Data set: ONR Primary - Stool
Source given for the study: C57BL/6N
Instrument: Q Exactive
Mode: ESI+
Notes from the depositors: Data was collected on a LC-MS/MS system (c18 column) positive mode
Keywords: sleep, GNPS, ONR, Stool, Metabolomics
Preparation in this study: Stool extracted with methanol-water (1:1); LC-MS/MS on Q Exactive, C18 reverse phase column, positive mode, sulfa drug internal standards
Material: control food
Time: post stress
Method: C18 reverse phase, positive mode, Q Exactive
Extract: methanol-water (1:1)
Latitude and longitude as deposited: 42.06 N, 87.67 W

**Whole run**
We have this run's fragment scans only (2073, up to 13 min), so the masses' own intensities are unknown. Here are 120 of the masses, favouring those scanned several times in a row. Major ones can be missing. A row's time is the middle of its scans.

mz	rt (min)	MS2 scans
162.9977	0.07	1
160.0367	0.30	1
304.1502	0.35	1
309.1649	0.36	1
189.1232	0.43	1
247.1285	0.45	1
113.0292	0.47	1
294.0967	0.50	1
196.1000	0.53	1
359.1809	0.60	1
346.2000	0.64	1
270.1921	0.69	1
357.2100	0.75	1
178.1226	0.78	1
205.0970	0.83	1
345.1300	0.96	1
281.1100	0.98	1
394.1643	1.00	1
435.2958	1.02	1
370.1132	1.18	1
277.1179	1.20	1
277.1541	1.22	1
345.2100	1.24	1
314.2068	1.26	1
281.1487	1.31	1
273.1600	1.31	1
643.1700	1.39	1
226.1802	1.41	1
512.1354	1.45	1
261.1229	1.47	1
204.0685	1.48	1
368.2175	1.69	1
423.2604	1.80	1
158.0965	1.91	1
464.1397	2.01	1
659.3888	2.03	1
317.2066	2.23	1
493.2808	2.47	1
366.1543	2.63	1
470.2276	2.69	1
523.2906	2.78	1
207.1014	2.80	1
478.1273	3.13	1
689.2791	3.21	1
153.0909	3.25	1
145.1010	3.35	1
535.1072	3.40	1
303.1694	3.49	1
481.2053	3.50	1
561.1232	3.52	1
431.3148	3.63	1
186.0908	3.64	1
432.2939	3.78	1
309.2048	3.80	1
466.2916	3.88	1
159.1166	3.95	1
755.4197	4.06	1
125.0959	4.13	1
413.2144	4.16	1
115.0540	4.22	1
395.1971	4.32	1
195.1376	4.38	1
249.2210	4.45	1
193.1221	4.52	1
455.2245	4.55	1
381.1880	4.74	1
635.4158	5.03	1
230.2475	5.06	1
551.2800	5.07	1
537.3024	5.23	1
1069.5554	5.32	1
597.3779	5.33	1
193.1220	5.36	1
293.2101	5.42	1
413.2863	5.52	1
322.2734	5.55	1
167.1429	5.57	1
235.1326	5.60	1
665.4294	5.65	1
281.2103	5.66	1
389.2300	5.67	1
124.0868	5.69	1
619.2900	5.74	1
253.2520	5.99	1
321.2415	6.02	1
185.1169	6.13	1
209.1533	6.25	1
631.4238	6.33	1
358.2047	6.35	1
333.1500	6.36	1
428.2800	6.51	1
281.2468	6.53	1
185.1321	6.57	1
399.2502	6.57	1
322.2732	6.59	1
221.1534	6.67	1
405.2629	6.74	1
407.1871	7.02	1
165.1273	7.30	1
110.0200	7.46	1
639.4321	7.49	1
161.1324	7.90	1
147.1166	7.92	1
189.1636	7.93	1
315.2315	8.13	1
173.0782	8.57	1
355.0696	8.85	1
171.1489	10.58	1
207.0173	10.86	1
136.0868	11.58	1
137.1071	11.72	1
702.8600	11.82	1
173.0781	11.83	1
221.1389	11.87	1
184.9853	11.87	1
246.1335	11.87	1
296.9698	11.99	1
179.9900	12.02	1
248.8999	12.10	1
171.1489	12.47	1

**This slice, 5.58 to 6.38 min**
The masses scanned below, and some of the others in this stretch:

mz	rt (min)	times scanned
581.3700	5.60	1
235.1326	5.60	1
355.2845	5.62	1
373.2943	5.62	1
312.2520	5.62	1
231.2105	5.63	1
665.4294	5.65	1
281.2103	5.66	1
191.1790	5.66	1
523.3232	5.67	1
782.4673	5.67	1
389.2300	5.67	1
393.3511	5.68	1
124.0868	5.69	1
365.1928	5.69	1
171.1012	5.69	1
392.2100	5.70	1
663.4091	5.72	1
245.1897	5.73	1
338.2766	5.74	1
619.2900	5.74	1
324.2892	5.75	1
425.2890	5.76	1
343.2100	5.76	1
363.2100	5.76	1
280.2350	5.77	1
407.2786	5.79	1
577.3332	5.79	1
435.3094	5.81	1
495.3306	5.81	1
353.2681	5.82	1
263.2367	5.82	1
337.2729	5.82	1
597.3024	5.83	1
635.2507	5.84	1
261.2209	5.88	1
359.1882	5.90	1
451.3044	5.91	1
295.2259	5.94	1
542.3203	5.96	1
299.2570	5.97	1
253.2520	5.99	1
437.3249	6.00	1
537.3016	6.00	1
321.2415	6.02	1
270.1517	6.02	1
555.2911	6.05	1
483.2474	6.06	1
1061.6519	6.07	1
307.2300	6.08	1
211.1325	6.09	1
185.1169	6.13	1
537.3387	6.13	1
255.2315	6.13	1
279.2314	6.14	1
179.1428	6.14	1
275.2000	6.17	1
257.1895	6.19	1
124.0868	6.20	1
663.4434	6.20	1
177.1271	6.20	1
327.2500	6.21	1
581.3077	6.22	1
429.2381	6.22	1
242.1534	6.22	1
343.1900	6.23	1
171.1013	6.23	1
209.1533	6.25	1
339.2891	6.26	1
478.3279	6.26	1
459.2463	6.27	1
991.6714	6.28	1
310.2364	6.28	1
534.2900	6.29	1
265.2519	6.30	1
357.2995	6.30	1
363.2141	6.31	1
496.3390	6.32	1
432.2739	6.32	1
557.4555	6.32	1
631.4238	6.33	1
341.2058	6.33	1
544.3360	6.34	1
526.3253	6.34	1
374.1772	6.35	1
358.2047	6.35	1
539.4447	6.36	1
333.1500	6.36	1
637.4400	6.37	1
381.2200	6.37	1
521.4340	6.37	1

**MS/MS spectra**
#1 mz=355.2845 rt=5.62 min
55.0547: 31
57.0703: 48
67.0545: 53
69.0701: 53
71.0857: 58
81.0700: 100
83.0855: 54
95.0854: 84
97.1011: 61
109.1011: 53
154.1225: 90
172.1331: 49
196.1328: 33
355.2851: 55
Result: Composition C21H39O4+; not identified further. Estimated probability 1.00.
Annotated peaks:
  m/z 355.2851 C21H39O4+ (precursor)
  m/z 109.1011 C8H13+
  m/z 97.1011 C7H13+
  m/z 95.0854 C7H11+
  m/z 83.0855 C6H11+
  m/z 81.0700 C6H9+
  m/z 71.0857 C5H11+
  m/z 69.0701 C5H9+
  m/z 67.0545 C5H7+
  m/z 57.0703 C4H9+
  m/z 55.0547 C4H7+

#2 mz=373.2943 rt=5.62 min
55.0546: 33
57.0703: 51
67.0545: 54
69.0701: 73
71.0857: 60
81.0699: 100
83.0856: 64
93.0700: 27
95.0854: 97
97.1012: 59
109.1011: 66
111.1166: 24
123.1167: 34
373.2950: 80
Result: Tentatively the lipid MG 18:1;O (C21H40O5, [M+H]+). Estimated probability 0.56.
Annotated peaks:
  m/z 373.2950 C21H41O5+ (precursor)
  m/z 123.1167 C9H15+
  m/z 111.1166 C8H15+
  m/z 109.1011 C8H13+
  m/z 97.1012 C7H13+
  m/z 95.0854 C7H11+
  m/z 93.0700 C7H9+
  m/z 83.0856 C6H11+
  m/z 81.0699 C6H9+
  m/z 71.0857 C5H11+
  m/z 69.0701 C5H9+
  m/z 67.0545 C5H7+
  m/z 57.0703 C4H9+
  m/z 55.0546 C4H7+

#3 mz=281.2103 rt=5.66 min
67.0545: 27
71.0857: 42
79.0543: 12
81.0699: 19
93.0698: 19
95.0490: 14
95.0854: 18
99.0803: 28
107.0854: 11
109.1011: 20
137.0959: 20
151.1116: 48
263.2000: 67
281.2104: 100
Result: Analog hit: FA 18:2;O | [M+H-H2O]+ | delta +1.9793 | +O -CH2. That gives C17H29O3+. Treat the relationship as a lead only.
Annotated peaks:
  m/z 281.2104 C17H29O3+ (precursor)
  m/z 263.2000 C17H27O2+ loss of H2O
  m/z 151.1116 C10H15O+ loss of C7H14O2
  m/z 137.0959 C9H13O+ loss of C8H16O2
  m/z 109.1011 C8H13+ loss of C9H16O3
  m/z 107.0854 C8H11+ loss of C9H18O3
  m/z 99.0803 C6H11O+ loss of C11H18O2
  m/z 95.0854 C7H11+ loss of C10H18O3
  m/z 95.0490 C6H7O+ loss of C11H22O2
  m/z 93.0698 C7H9+ loss of C10H20O3
  m/z 81.0699 C6H9+
  m/z 79.0543 C6H7+
  m/z 71.0857 C5H11+
  m/z 67.0545 C5H7+

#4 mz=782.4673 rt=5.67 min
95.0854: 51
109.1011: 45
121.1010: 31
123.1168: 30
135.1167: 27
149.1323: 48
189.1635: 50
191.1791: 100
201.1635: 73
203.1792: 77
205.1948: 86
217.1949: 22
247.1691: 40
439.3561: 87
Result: Ion C41H68NO13+, likely [M+NH4]+ of C41H64O13; structure open. Estimated probability 1.00. Likely class: Prenol lipids.
Chance of each structure for C41H64O13 [M+NH4]+:
  Narcissiflorine, CC1(C)CCC2(C(=O)O)CCC3(C)C(=CCC4C5(C)CCC(OC6OC(C(=O)O)C(OC7OC(CO)C(O)C7O)C(O)C6O)C(C)(C)C5CCC43C)C2C1: 0.16
  Momordin Ic, CC1(C)CCC2(C(=O)O)CCC3(C)C(=CCC4C5(C)CCC(OC6OC(C(=O)O)C(O)C(OC7OCC(O)C(O)C7O)C6O)C(C)(C)C5CCC43C)C2C1: 0.11
  none of these: 0.73
Annotated peaks:
  m/z 439.3561 C30H47O2+
  m/z 247.1691 C16H23O2+
  m/z 217.1949 C16H25+
  m/z 205.1948 C15H25+
  m/z 203.1792 C15H23+
  m/z 201.1635 C15H21+
  m/z 191.1791 C14H23+
  m/z 189.1635 C14H21+
  m/z 149.1323 C11H17+
  m/z 135.1167 C10H15+
  m/z 123.1168 C9H15+
  m/z 121.1010 C9H13+
  m/z 109.1011 C8H13+
  m/z 95.0854 C7H11+

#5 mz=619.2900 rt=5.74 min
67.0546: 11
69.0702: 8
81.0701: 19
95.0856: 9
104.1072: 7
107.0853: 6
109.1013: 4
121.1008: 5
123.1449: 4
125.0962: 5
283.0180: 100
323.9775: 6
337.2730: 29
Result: Fragments with one fitting formula: 125.0962 C8H13O+, 107.0853 C8H11+, 104.1072 C5H14NO+, 95.0856 C7H11+, 81.0701 C6H9+, 69.0702 C5H9+, 67.0546 C5H7+.

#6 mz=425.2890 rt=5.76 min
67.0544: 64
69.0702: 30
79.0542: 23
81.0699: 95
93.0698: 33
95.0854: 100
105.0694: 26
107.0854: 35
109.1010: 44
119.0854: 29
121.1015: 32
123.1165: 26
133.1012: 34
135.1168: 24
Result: Composition C24H41O6+; not identified further. Estimated probability 1.00.
Annotated peaks:
  m/z 135.1168 C10H15+
  m/z 133.1012 C10H13+
  m/z 123.1165 C9H15+
  m/z 121.1015 C9H13+
  m/z 119.0854 C9H11+
  m/z 109.1010 C8H13+
  m/z 107.0854 C8H11+
  m/z 105.0694 C8H9+
  m/z 95.0854 C7H11+
  m/z 93.0698 C7H9+
  m/z 81.0699 C6H9+
  m/z 79.0542 C6H7+
  m/z 69.0702 C5H9+
  m/z 67.0544 C5H7+

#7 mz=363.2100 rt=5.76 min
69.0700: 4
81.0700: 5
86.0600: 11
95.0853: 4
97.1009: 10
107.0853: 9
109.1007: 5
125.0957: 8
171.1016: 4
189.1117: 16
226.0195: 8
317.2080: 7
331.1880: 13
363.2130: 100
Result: Fragments with one fitting formula: 125.0957 C8H13O+, 109.1007 C8H13+, 107.0853 C8H11+, 97.1009 C7H13+, 95.0853 C7H11+, 86.0600 C4H8NO+, 81.0700 C6H9+, 69.0700 C5H9+.

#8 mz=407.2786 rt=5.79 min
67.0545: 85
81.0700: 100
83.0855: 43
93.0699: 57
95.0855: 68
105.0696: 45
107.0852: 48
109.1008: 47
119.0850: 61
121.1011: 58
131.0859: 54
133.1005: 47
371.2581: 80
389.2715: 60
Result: Composition C24H39O5+; not identified further. Estimated probability 1.00.
Annotated peaks:
  m/z 371.2581 C24H35O3+ loss of 2 H2O
  m/z 133.1005 C10H13+
  m/z 131.0859 C10H11+
  m/z 121.1011 C9H13+
  m/z 119.0850 C9H11+
  m/z 109.1008 C8H13+
  m/z 107.0852 C8H11+
  m/z 105.0696 C8H9+
  m/z 95.0855 C7H11+
  m/z 93.0699 C7H9+
  m/z 83.0855 C6H11+
  m/z 81.0700 C6H9+
  m/z 67.0545 C5H7+

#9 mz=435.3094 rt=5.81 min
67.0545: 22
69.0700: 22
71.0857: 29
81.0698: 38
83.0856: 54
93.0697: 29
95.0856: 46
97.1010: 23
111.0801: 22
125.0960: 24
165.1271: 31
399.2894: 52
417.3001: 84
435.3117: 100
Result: Composition C26H43O5+; not identified further. Estimated probability 0.91.
Annotated peaks:
  m/z 435.3117 C26H43O5+ (precursor)
  m/z 417.3001 C26H41O4+ loss of H2O
  m/z 399.2894 C26H39O3+ loss of 2 H2O
  m/z 165.1271 C11H17O+
  m/z 125.0960 C8H13O+
  m/z 111.0801 C7H11O+
  m/z 97.1010 C7H13+
  m/z 95.0856 C7H11+
  m/z 93.0697 C7H9+
  m/z 83.0856 C6H11+
  m/z 81.0698 C6H9+
  m/z 71.0857 C5H11+
  m/z 69.0700 C5H9+
  m/z 67.0545 C5H7+

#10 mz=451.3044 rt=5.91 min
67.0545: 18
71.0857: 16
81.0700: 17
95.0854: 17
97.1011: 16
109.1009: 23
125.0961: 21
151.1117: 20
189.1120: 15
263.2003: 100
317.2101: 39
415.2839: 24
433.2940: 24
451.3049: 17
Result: Tentative composition C26H43O6+. Estimated probability 0.81.
Annotated peaks:
  m/z 451.3049 C26H43O6+ (precursor)
  m/z 433.2940 C26H41O5+ loss of H2O
  m/z 415.2839 C26H39O4+ loss of 2 H2O
  m/z 317.2101 C20H29O3+ loss of C6H14O3
  m/z 263.2003 C17H27O2+ loss of C9H16O4
  m/z 189.1120 C9H17O4+
  m/z 151.1117 C10H15O+
  m/z 125.0961 C8H13O+
  m/z 109.1009 C8H13+
  m/z 97.1011 C7H13+
  m/z 95.0854 C7H11+
  m/z 81.0700 C6H9+
  m/z 71.0857 C5H11+
  m/z 67.0545 C5H7+

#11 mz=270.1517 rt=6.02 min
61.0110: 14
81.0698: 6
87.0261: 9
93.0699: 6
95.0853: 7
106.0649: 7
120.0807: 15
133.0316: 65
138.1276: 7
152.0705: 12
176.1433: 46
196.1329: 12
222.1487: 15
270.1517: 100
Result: Ion C14H24NO2S+, likely [M+H]+ of C14H23NO2S; structure open. Estimated probability 0.78. Likely class: Carboxylic acids and derivatives.
Annotated peaks:
  m/z 270.1517 C14H24NO2S+ (precursor)
  m/z 222.1487 C13H20NO2+ loss of CH4S
  m/z 196.1329 C11H18NO2+ loss of C3H6S
  m/z 176.1433 C12H18N+ loss of C2H6O2S
  m/z 152.0705 C8H10NO2+ loss of C6H14S
  m/z 138.1276 C9H16N+ loss of C5H8O2S
  m/z 133.0316 C5H9O2S+ loss of C9H15N
  m/z 120.0807 C8H10N+ loss of C6H14O2S
  m/z 106.0649 C7H8N+ loss of C7H16O2S
  m/z 95.0853 C7H11+ loss of C7H13NO2S
  m/z 93.0699 C7H9+ loss of C7H15NO2S
  m/z 87.0261 C4H7S+ loss of C10H17NO2
  m/z 81.0698 C6H9+ loss of C8H15NO2S
  m/z 61.0110 C2H5S+

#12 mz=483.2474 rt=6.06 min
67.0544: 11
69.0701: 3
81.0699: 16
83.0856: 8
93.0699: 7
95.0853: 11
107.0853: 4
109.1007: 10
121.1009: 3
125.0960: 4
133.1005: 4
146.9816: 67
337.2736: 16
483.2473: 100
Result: Composition C23H41NaO7P+; not identified further. This ion alone may not settle the call. Estimated probability 0.92.
Annotated peaks:
  m/z 483.2473 C23H41NaO7P+ (precursor)
  m/z 337.2736 C21H37O3+ loss of C2H4NaO4P
  m/z 146.9816 C2H5NaO4P+
  m/z 133.1005 C10H13+
  m/z 125.0960 C8H13O+
  m/z 121.1009 C9H13+
  m/z 109.1007 C8H13+
  m/z 107.0853 C8H11+
  m/z 95.0853 C7H11+
  m/z 93.0699 C7H9+
  m/z 83.0856 C6H11+
  m/z 81.0699 C6H9+
  m/z 69.0701 C5H9+
  m/z 67.0544 C5H7+

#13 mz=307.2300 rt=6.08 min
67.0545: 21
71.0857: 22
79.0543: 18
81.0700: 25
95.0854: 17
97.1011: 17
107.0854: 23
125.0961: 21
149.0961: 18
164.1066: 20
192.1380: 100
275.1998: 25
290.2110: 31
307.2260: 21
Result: Fragments with one fitting formula: 107.0854 C8H11+, 97.1011 C7H13+, 95.0854 C7H11+, 81.0700 C6H9+, 79.0543 C6H7+, 71.0857 C5H11+, 67.0545 C5H7+.

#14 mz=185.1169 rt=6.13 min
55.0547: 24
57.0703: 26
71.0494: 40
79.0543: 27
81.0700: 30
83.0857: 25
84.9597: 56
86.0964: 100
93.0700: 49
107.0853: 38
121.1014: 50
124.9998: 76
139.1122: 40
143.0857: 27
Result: Precursor loses CH2O2 to 139.1122, CH2O2 + H2O to 121.1014. Fragments with one fitting formula: 139.1122 C9H15O+, 121.1014 C9H13+, 107.0853 C8H11+, 93.0700 C7H9+, 83.0857 C6H11+, 81.0700 C6H9+, 79.0543 C6H7+, 71.0494 C4H7O+, 57.0703 C4H9+, 55.0547 C4H7+.

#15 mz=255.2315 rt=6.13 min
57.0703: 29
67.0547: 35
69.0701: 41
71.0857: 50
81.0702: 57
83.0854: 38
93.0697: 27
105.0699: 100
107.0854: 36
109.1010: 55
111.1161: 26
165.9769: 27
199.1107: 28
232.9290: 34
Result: Composition C16H31O2+; not identified further. Estimated probability 0.99.
Annotated peaks:
  m/z 111.1161 C8H15+ loss of C8H16O2
  m/z 109.1010 C8H13+ loss of C8H18O2
  m/z 107.0854 C8H11+
  m/z 105.0699 C8H9+
  m/z 93.0697 C7H9+
  m/z 83.0854 C6H11+ loss of C10H20O2
  m/z 81.0702 C6H9+ loss of C10H22O2
  m/z 71.0857 C5H11+ loss of C11H20O2
  m/z 69.0701 C5H9+ loss of C11H22O2
  m/z 67.0547 C5H7+ loss of C11H24O2
  m/z 57.0703 C4H9+ loss of C12H22O2

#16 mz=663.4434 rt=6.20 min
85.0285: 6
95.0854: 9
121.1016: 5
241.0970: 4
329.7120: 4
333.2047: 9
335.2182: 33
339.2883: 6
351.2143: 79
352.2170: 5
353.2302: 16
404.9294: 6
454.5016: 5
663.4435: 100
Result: Candidate ion formulas, none certain: C36H64NaO9+ 0.52. Top candidate: [M+Na]+ of C36H64O9. Assuming C36H64NaO9+: assigned ions: 353.2302 C18H34NaO5+, 351.2143 C18H32NaO5+, 339.2883 C21H39O3+, 335.2182 C18H32NaO4+, 121.1016 C9H13+, 95.0854 C7H11+, 85.0285 C4H5O2+.

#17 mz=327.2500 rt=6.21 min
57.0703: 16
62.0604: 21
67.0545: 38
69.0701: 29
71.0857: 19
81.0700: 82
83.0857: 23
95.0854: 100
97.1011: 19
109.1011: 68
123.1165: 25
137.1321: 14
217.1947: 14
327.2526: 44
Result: Fragments with one fitting formula: 123.1165 C9H15+, 109.1011 C8H13+, 97.1011 C7H13+, 95.0854 C7H11+, 83.0857 C6H11+, 81.0700 C6H9+, 71.0857 C5H11+, 69.0701 C5H9+, 67.0545 C5H7+, 62.0604 C2H8NO+, 57.0703 C4H9+.

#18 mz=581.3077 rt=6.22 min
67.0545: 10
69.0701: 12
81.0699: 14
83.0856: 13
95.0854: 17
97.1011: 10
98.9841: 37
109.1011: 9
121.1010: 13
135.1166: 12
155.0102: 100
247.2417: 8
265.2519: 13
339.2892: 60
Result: Tentatively the lipid LPI 18:1 (C27H51O12P, [M+H-H2O]+). Estimated probability 0.54.
Annotated peaks:
  m/z 339.2892 C21H39O3+
  m/z 265.2519 C18H33O+
  m/z 247.2417 C18H31+
  m/z 155.0102 C3H8O5P+
  m/z 135.1166 C10H15+
  m/z 121.1010 C9H13+
  m/z 109.1011 C8H13+
  m/z 98.9841 H4O4P+
  m/z 97.1011 C7H13+
  m/z 95.0854 C7H11+
  m/z 83.0856 C6H11+
  m/z 81.0699 C6H9+
  m/z 69.0701 C5H9+
  m/z 67.0545 C5H7+

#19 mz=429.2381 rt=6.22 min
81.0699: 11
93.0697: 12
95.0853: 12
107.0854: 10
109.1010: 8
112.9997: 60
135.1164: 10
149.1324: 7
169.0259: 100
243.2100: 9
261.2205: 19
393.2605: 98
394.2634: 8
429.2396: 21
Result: Fragments with one fitting formula: 149.1324 C11H17+, 135.1164 C10H15+, 109.1010 C8H13+, 107.0854 C8H11+, 95.0853 C7H11+, 93.0697 C7H9+, 81.0699 C6H9+.

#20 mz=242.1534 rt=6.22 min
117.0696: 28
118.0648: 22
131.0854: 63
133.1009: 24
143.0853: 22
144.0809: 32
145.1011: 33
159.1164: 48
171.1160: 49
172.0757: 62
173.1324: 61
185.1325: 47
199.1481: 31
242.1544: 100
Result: Composition C16H20NO+; not identified further. Estimated probability 0.99.
Annotated peaks:
  m/z 242.1544 C16H20NO+ (precursor)
  m/z 199.1481 C15H19+ loss of HNCO
  m/z 185.1325 C14H17+ loss of C2H3NO
  m/z 173.1324 C13H17+ loss of C3H3NO
  m/z 172.0757 C11H10NO+ loss of C5H10
  m/z 171.1160 C13H15+ loss of C3H5NO
  m/z 159.1164 C12H15+ loss of C4H5NO
  m/z 145.1011 C11H13+ loss of C5H7NO
  m/z 144.0809 C10H10N+ loss of C6H10O
  m/z 143.0853 C11H11+ loss of C5H9NO
  m/z 133.1009 C10H13+ loss of C6H7NO
  m/z 131.0854 C10H11+ loss of C6H9NO
  m/z 118.0648 C8H8N+ loss of C8H12O
  m/z 117.0696 C9H9+ loss of C7H11NO

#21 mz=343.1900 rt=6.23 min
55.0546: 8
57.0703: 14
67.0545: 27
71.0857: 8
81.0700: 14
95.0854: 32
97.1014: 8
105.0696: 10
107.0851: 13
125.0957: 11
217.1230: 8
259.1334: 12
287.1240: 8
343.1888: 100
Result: Tentative composition C21H27O4+. Estimated probability 0.89.
Annotated peaks:
  m/z 343.1888 C21H27O4+ (precursor)
  m/z 259.1334 C16H19O3+ loss of C5H8O
  m/z 217.1230 C14H17O2+ loss of C7H10O2
  m/z 125.0957 C8H13O+
  m/z 107.0851 C8H11+
  m/z 105.0696 C8H9+
  m/z 97.1014 C7H13+
  m/z 95.0854 C7H11+
  m/z 81.0700 C6H9+
  m/z 71.0857 C5H11+
  m/z 67.0545 C5H7+
  m/z 57.0703 C4H9+
  m/z 55.0546 C4H7+

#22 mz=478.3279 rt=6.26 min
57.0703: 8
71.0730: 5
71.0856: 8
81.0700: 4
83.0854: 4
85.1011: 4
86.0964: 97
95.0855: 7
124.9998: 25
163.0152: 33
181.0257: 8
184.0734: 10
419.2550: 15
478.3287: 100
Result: Likely the lipid LPC 16:0 (C24H50NO7P, [M+H-H2O]+). Estimated probability 0.82.
Annotated peaks:
  m/z 478.3287 C24H49NO6P+ (precursor)
  m/z 419.2550 C21H40O6P+ loss of C3H9N
  m/z 184.0734 C5H15NO4P+
  m/z 181.0257 C5H10O5P+
  m/z 163.0152 C5H8O4P+
  m/z 124.9998 C2H6O4P+
  m/z 95.0855 C7H11+
  m/z 86.0964 C5H12N+
  m/z 85.1011 C6H13+
  m/z 83.0854 C6H11+
  m/z 81.0700 C6H9+
  m/z 71.0856 C5H11+
  m/z 57.0703 C4H9+

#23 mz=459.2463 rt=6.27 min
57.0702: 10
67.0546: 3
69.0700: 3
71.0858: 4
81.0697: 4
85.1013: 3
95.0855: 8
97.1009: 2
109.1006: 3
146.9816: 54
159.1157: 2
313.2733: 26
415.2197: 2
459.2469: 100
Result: Tentative composition C21H41NaO7P+. Estimated probability 0.59. Likely class: Glycerophospholipids.
Chance of each structure for C21H41O7P [M+Na]+:
  CCCCCCCCCCCCCCCC(=O)OCC(O)COP1(=O)OCCO1 (in silico): 0.12
  none of these: 0.88
Annotated peaks:
  m/z 459.2469 C21H41NaO7P+ (precursor)
  m/z 313.2733 C19H37O3+ loss of C2H4NaO4P
  m/z 159.1157 C12H15+
  m/z 146.9816 C2H5NaO4P+
  m/z 109.1006 C8H13+
  m/z 97.1009 C7H13+
  m/z 95.0855 C7H11+
  m/z 85.1013 C6H13+
  m/z 81.0697 C6H9+
  m/z 71.0858 C5H11+
  m/z 69.0700 C5H9+
  m/z 67.0546 C5H7+
  m/z 57.0702 C4H9+

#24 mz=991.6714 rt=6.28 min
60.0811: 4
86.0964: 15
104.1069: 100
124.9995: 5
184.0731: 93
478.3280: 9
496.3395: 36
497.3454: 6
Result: Appears at about the same time as scan 22, and together they fit one molecule, C24H50NO7P, as [M+H-H2O]+ there and [2M+H]+ here. The ion is then C48H101N2O14P2+.
Annotated peaks:
  m/z 496.3395 C24H51NO7P+
  m/z 478.3280 C24H49NO6P+
  m/z 184.0731 C5H15NO4P+
  m/z 124.9995 C2H6O4P+
  m/z 104.1069 C5H14NO+
  m/z 86.0964 C5H12N+
  m/z 60.0811 C3H10N+

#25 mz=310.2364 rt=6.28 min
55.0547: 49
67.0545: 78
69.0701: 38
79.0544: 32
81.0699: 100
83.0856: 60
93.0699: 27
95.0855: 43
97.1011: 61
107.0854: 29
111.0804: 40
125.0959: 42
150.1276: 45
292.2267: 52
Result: Composition C18H32NO3+; not identified further. Estimated probability 1.00.
Annotated peaks:
  m/z 292.2267 C18H30NO2+ loss of H2O
  m/z 150.1276 C10H16N+ loss of C8H16O3
  m/z 125.0959 C8H13O+ loss of C10H19NO2
  m/z 111.0804 C7H11O+ loss of C11H21NO2
  m/z 107.0854 C8H11+
  m/z 97.1011 C7H13+
  m/z 95.0855 C7H11+
  m/z 93.0699 C7H9+
  m/z 83.0856 C6H11+
  m/z 81.0699 C6H9+
  m/z 79.0544 C6H7+
  m/z 69.0701 C5H9+
  m/z 67.0545 C5H7+
  m/z 55.0547 C4H7+

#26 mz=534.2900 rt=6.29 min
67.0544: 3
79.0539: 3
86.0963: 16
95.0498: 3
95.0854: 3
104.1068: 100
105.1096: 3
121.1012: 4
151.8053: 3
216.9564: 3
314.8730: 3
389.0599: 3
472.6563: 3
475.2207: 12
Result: Fragments with one fitting formula: 104.1068 C5H14NO+, 86.0963 C5H12N+. Candidate ion formulas, none certain: C25H44NO11+ 0.53.

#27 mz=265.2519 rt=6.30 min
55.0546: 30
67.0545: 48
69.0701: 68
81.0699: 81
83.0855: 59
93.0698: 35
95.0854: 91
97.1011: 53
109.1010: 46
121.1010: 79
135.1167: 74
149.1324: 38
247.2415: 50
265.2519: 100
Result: Composition C18H33O+; not identified further. Estimated probability 1.00. Likely class: Fatty Acyls.
Annotated peaks:
  m/z 265.2519 C18H33O+ (precursor)
  m/z 247.2415 C18H31+ loss of H2O
  m/z 149.1324 C11H17+ loss of C7H16O
  m/z 135.1167 C10H15+ loss of C8H18O
  m/z 121.1010 C9H13+ loss of C9H20O
  m/z 109.1010 C8H13+ loss of C10H20O
  m/z 97.1011 C7H13+ loss of C11H20O
  m/z 95.0854 C7H11+ loss of C11H22O
  m/z 93.0698 C7H9+ loss of C11H24O
  m/z 83.0855 C6H11+ loss of C12H22O
  m/z 81.0699 C6H9+ loss of C12H24O
  m/z 69.0701 C5H9+ loss of C13H24O
  m/z 67.0545 C5H7+ loss of C13H26O
  m/z 55.0546 C4H7+

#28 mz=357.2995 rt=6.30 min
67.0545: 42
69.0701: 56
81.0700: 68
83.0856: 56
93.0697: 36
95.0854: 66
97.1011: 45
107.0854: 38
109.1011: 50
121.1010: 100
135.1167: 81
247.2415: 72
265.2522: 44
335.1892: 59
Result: Composition C21H41O4+; not identified further. Estimated probability 1.00. Likely class: Glycerolipids.
Annotated peaks:
  m/z 265.2522 C18H33O+ loss of C3H8O3
  m/z 247.2415 C18H31+
  m/z 135.1167 C10H15+
  m/z 121.1010 C9H13+
  m/z 109.1011 C8H13+
  m/z 107.0854 C8H11+
  m/z 97.1011 C7H13+
  m/z 95.0854 C7H11+
  m/z 93.0697 C7H9+
  m/z 83.0856 C6H11+
  m/z 81.0700 C6H9+
  m/z 69.0701 C5H9+
  m/z 67.0545 C5H7+

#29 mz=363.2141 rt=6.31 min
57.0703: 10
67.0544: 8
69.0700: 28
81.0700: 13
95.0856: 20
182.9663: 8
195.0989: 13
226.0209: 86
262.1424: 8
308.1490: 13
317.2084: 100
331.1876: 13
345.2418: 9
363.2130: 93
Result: Tentative composition C19H32NaO5+. This ion alone may not settle the call. Estimated probability 0.55.
Annotated peaks:
  m/z 363.2130 C19H32NaO5+ (precursor)
  m/z 331.1876 C18H28NaO4+ loss of CH4O
  m/z 317.2084 C18H30NaO3+ loss of CH2O2
  m/z 195.0989 C9H16NaO3+ loss of C10H16O2
  m/z 95.0856 C7H11+
  m/z 81.0700 C6H9+
  m/z 69.0700 C5H9+
  m/z 67.0544 C5H7+
  m/z 57.0703 C4H9+

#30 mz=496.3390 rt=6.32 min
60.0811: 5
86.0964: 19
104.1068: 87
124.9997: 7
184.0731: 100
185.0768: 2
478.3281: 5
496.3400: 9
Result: Appears at about the same time as scan 22, and together they fit one molecule, C24H50NO7P, as [M+H-H2O]+ there and [M+H]+ here. [M+H]+ of LPC 16:0, C24H50NO7P (rule-based lipid annotation). The spectrum gives chain length, not branching or attachment site.
Annotated peaks:
  m/z 496.3400 C24H51NO7P+ (precursor)
  m/z 478.3281 C24H49NO6P+ loss of H2O
  m/z 184.0731 C5H15NO4P+
  m/z 124.9997 C2H6O4P+
  m/z 104.1068 C5H14NO+
  m/z 86.0964 C5H12N+
  m/z 60.0811 C3H10N+

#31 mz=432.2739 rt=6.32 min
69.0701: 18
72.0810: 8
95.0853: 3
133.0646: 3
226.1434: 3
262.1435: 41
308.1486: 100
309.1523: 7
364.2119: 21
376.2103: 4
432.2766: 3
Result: Ion C25H38NO5+, likely [M+H]+ of C25H37NO5; structure open. Estimated probability 0.72.
Annotated peaks:
  m/z 432.2766 C25H38NO5+ (precursor)
  m/z 364.2119 C20H30NO5+ loss of C5H8
  m/z 308.1486 C16H22NO5+ loss of C9H16
  m/z 262.1435 C15H20NO3+ loss of C10H18O2
  m/z 72.0810 C4H10N+
  m/z 69.0701 C5H9+

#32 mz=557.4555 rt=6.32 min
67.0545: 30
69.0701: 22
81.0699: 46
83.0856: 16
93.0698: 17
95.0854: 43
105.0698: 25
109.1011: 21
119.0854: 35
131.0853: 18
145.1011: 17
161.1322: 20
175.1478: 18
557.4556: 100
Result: Composition C36H61O4+; not identified further. Estimated probability 1.00. Likely class: Fatty Acyls.
Annotated peaks:
  m/z 557.4556 C36H61O4+ (precursor)
  m/z 175.1478 C13H19+
  m/z 161.1322 C12H17+
  m/z 145.1011 C11H13+
  m/z 131.0853 C10H11+
  m/z 119.0854 C9H11+
  m/z 109.1011 C8H13+
  m/z 105.0698 C8H9+
  m/z 95.0854 C7H11+
  m/z 93.0698 C7H9+
  m/z 83.0856 C6H11+
  m/z 81.0699 C6H9+
  m/z 69.0701 C5H9+
  m/z 67.0545 C5H7+

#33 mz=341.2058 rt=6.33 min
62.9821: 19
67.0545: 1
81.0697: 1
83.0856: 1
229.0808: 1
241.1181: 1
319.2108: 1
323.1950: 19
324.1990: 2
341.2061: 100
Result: Precursor loses H2O to 323.1950. Fragments with one fitting formula: 81.0697 C6H9+, 67.0545 C5H7+.

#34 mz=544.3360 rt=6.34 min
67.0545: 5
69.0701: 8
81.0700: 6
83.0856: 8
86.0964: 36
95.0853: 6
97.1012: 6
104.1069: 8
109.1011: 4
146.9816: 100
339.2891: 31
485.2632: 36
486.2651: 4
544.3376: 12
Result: Lipid LPC 18:1 (C26H52NO7P, [M+Na]+); chains and positions are not fixed. Estimated probability 0.91.
Annotated peaks:
  m/z 544.3376 C26H52NNaO7P+ (precursor)
  m/z 485.2632 C23H43NaO7P+ loss of C3H9N
  m/z 339.2891 C21H39O3+
  m/z 146.9816 C2H5NaO4P+
  m/z 109.1011 C8H13+
  m/z 104.1069 C5H14NO+
  m/z 97.1012 C7H13+
  m/z 95.0853 C7H11+
  m/z 86.0964 C5H12N+
  m/z 83.0856 C6H11+
  m/z 81.0700 C6H9+
  m/z 69.0701 C5H9+
  m/z 67.0545 C5H7+

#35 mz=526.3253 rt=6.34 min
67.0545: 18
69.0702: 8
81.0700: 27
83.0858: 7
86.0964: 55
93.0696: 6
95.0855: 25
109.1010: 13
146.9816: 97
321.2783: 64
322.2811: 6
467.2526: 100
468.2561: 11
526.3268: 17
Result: Ion C26H50NNaO6P+, likely [M+Na]+ of C26H50NO6P; structure open. Estimated probability 0.92.
Chance of each structure for C26H50NO6P [M+Na]+:
  CCCCCC=CCC=CCCCCCCCC(=O)OCCCOP(=O)([O-])OCC[N+](C)(C)C (in silico): 0.13
  CCCCCC=CCC=CCCCCCCCC1OCC(COP(=O)([O-])OCC[N+](C)(C)C)O1: 0.11
  none of these: 0.76
Annotated peaks:
  m/z 526.3268 C26H50NNaO6P+ (precursor)
  m/z 467.2526 C23H41NaO6P+ loss of C3H9N
  m/z 321.2783 C21H37O2+
  m/z 146.9816 C2H5NaO4P+
  m/z 109.1010 C8H13+
  m/z 95.0855 C7H11+
  m/z 93.0696 C7H9+
  m/z 86.0964 C5H12N+
  m/z 83.0858 C6H11+
  m/z 81.0700 C6H9+
  m/z 69.0702 C5H9+
  m/z 67.0545 C5H7+

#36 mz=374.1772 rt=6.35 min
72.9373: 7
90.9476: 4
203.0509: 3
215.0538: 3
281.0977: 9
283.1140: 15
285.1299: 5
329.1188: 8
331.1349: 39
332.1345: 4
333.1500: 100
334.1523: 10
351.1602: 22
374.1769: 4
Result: Reads as iron adduct ion (FeC17H35N2OCl+). Estimated probability 0.57.

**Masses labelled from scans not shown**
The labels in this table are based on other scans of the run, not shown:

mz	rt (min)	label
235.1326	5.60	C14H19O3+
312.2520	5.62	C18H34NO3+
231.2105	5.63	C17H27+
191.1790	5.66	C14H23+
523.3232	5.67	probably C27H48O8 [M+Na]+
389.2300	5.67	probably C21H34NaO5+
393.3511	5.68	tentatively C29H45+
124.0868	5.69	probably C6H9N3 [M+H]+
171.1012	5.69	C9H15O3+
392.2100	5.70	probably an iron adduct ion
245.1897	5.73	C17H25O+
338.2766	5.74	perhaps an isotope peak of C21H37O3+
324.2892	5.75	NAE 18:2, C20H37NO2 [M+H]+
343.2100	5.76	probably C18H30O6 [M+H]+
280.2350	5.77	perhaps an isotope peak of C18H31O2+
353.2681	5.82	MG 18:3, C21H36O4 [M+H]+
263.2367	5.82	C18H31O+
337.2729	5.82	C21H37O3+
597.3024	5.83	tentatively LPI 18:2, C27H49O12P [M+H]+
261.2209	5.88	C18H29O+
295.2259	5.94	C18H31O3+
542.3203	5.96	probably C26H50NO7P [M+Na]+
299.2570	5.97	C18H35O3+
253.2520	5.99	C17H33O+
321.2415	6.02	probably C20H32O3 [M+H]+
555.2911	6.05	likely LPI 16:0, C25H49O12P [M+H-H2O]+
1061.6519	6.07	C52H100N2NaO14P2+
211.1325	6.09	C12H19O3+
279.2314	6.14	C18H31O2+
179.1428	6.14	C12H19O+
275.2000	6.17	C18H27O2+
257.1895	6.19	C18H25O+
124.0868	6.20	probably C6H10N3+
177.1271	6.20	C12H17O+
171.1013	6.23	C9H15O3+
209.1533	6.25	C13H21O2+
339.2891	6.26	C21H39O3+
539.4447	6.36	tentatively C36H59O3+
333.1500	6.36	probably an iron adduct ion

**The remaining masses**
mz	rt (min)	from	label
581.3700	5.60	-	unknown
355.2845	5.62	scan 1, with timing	probably [M+H-H2O]+ of the molecule that gives 373.2943 (tentatively MG 18:1;O)
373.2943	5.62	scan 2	tentatively MG 18:1;O, C21H40O5 [M+H]+
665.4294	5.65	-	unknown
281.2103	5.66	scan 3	C17H29O3+
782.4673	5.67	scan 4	probably C41H64O13 [M+NH4]+
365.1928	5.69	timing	probably [M+Na]+ of the molecule that gives 343.2100 (C18H30O6)
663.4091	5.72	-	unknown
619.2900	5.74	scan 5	unknown
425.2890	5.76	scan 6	C24H41O6+
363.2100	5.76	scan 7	unknown
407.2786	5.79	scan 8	C24H39O5+
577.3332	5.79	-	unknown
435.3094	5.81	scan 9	C26H43O5+
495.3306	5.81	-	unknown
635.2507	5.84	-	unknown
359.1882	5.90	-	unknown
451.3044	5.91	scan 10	tentatively C26H43O6+
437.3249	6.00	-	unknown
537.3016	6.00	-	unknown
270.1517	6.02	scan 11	probably C14H23NO2S [M+H]+
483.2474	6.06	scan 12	probably C23H41NaO7P+
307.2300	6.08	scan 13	unknown
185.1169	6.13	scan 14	unknown
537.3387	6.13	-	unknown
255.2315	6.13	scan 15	C16H31O2+
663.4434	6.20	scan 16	unknown
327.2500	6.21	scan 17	unknown
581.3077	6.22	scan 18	tentatively LPI 18:1, C27H51O12P [M+H-H2O]+
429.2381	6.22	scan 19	unknown
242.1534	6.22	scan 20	C16H20NO+
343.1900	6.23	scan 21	tentatively C21H27O4+
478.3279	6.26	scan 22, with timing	probably [M+H-H2O]+ of the molecule that gives 496.3390 (LPC 16:0)
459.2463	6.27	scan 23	tentatively C21H41NaO7P+
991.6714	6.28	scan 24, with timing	probably [2M+H]+ of the molecule that gives 496.3390 (LPC 16:0)
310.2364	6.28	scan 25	C18H32NO3+
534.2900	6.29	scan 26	unknown
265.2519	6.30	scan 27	C18H33O+
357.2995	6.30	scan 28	C21H41O4+
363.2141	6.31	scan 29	tentatively C19H32NaO5+
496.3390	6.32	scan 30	LPC 16:0, C24H50NO7P [M+H]+
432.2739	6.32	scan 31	probably C25H37NO5 [M+H]+
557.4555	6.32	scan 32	C36H61O4+
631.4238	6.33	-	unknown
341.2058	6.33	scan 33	unknown
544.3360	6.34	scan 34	LPC 18:1, C26H52NO7P [M+Na]+
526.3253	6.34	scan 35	probably C26H50NO6P [M+Na]+
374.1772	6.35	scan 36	probably an iron adduct ion
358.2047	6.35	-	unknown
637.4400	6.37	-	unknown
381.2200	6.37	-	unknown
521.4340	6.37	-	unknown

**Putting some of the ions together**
- At 5.62 min, 2 masses probably come from one molecule, tentatively MG 18:1;O (C21H40O5): 373.2943 [M+H]+ and 355.2845 [M+H-H2O]+.
- At 5.76 min, 2 masses probably come from one molecule, C18H30O6: 343.2100 [M+H]+ and 365.1928 [M+Na]+.
- At 6.32 min, 3 masses probably come from one molecule, LPC 16:0 (C24H50NO7P): 496.3390 [M+H]+, 478.3279 [M+H-H2O]+ and 991.6714 [2M+H]+.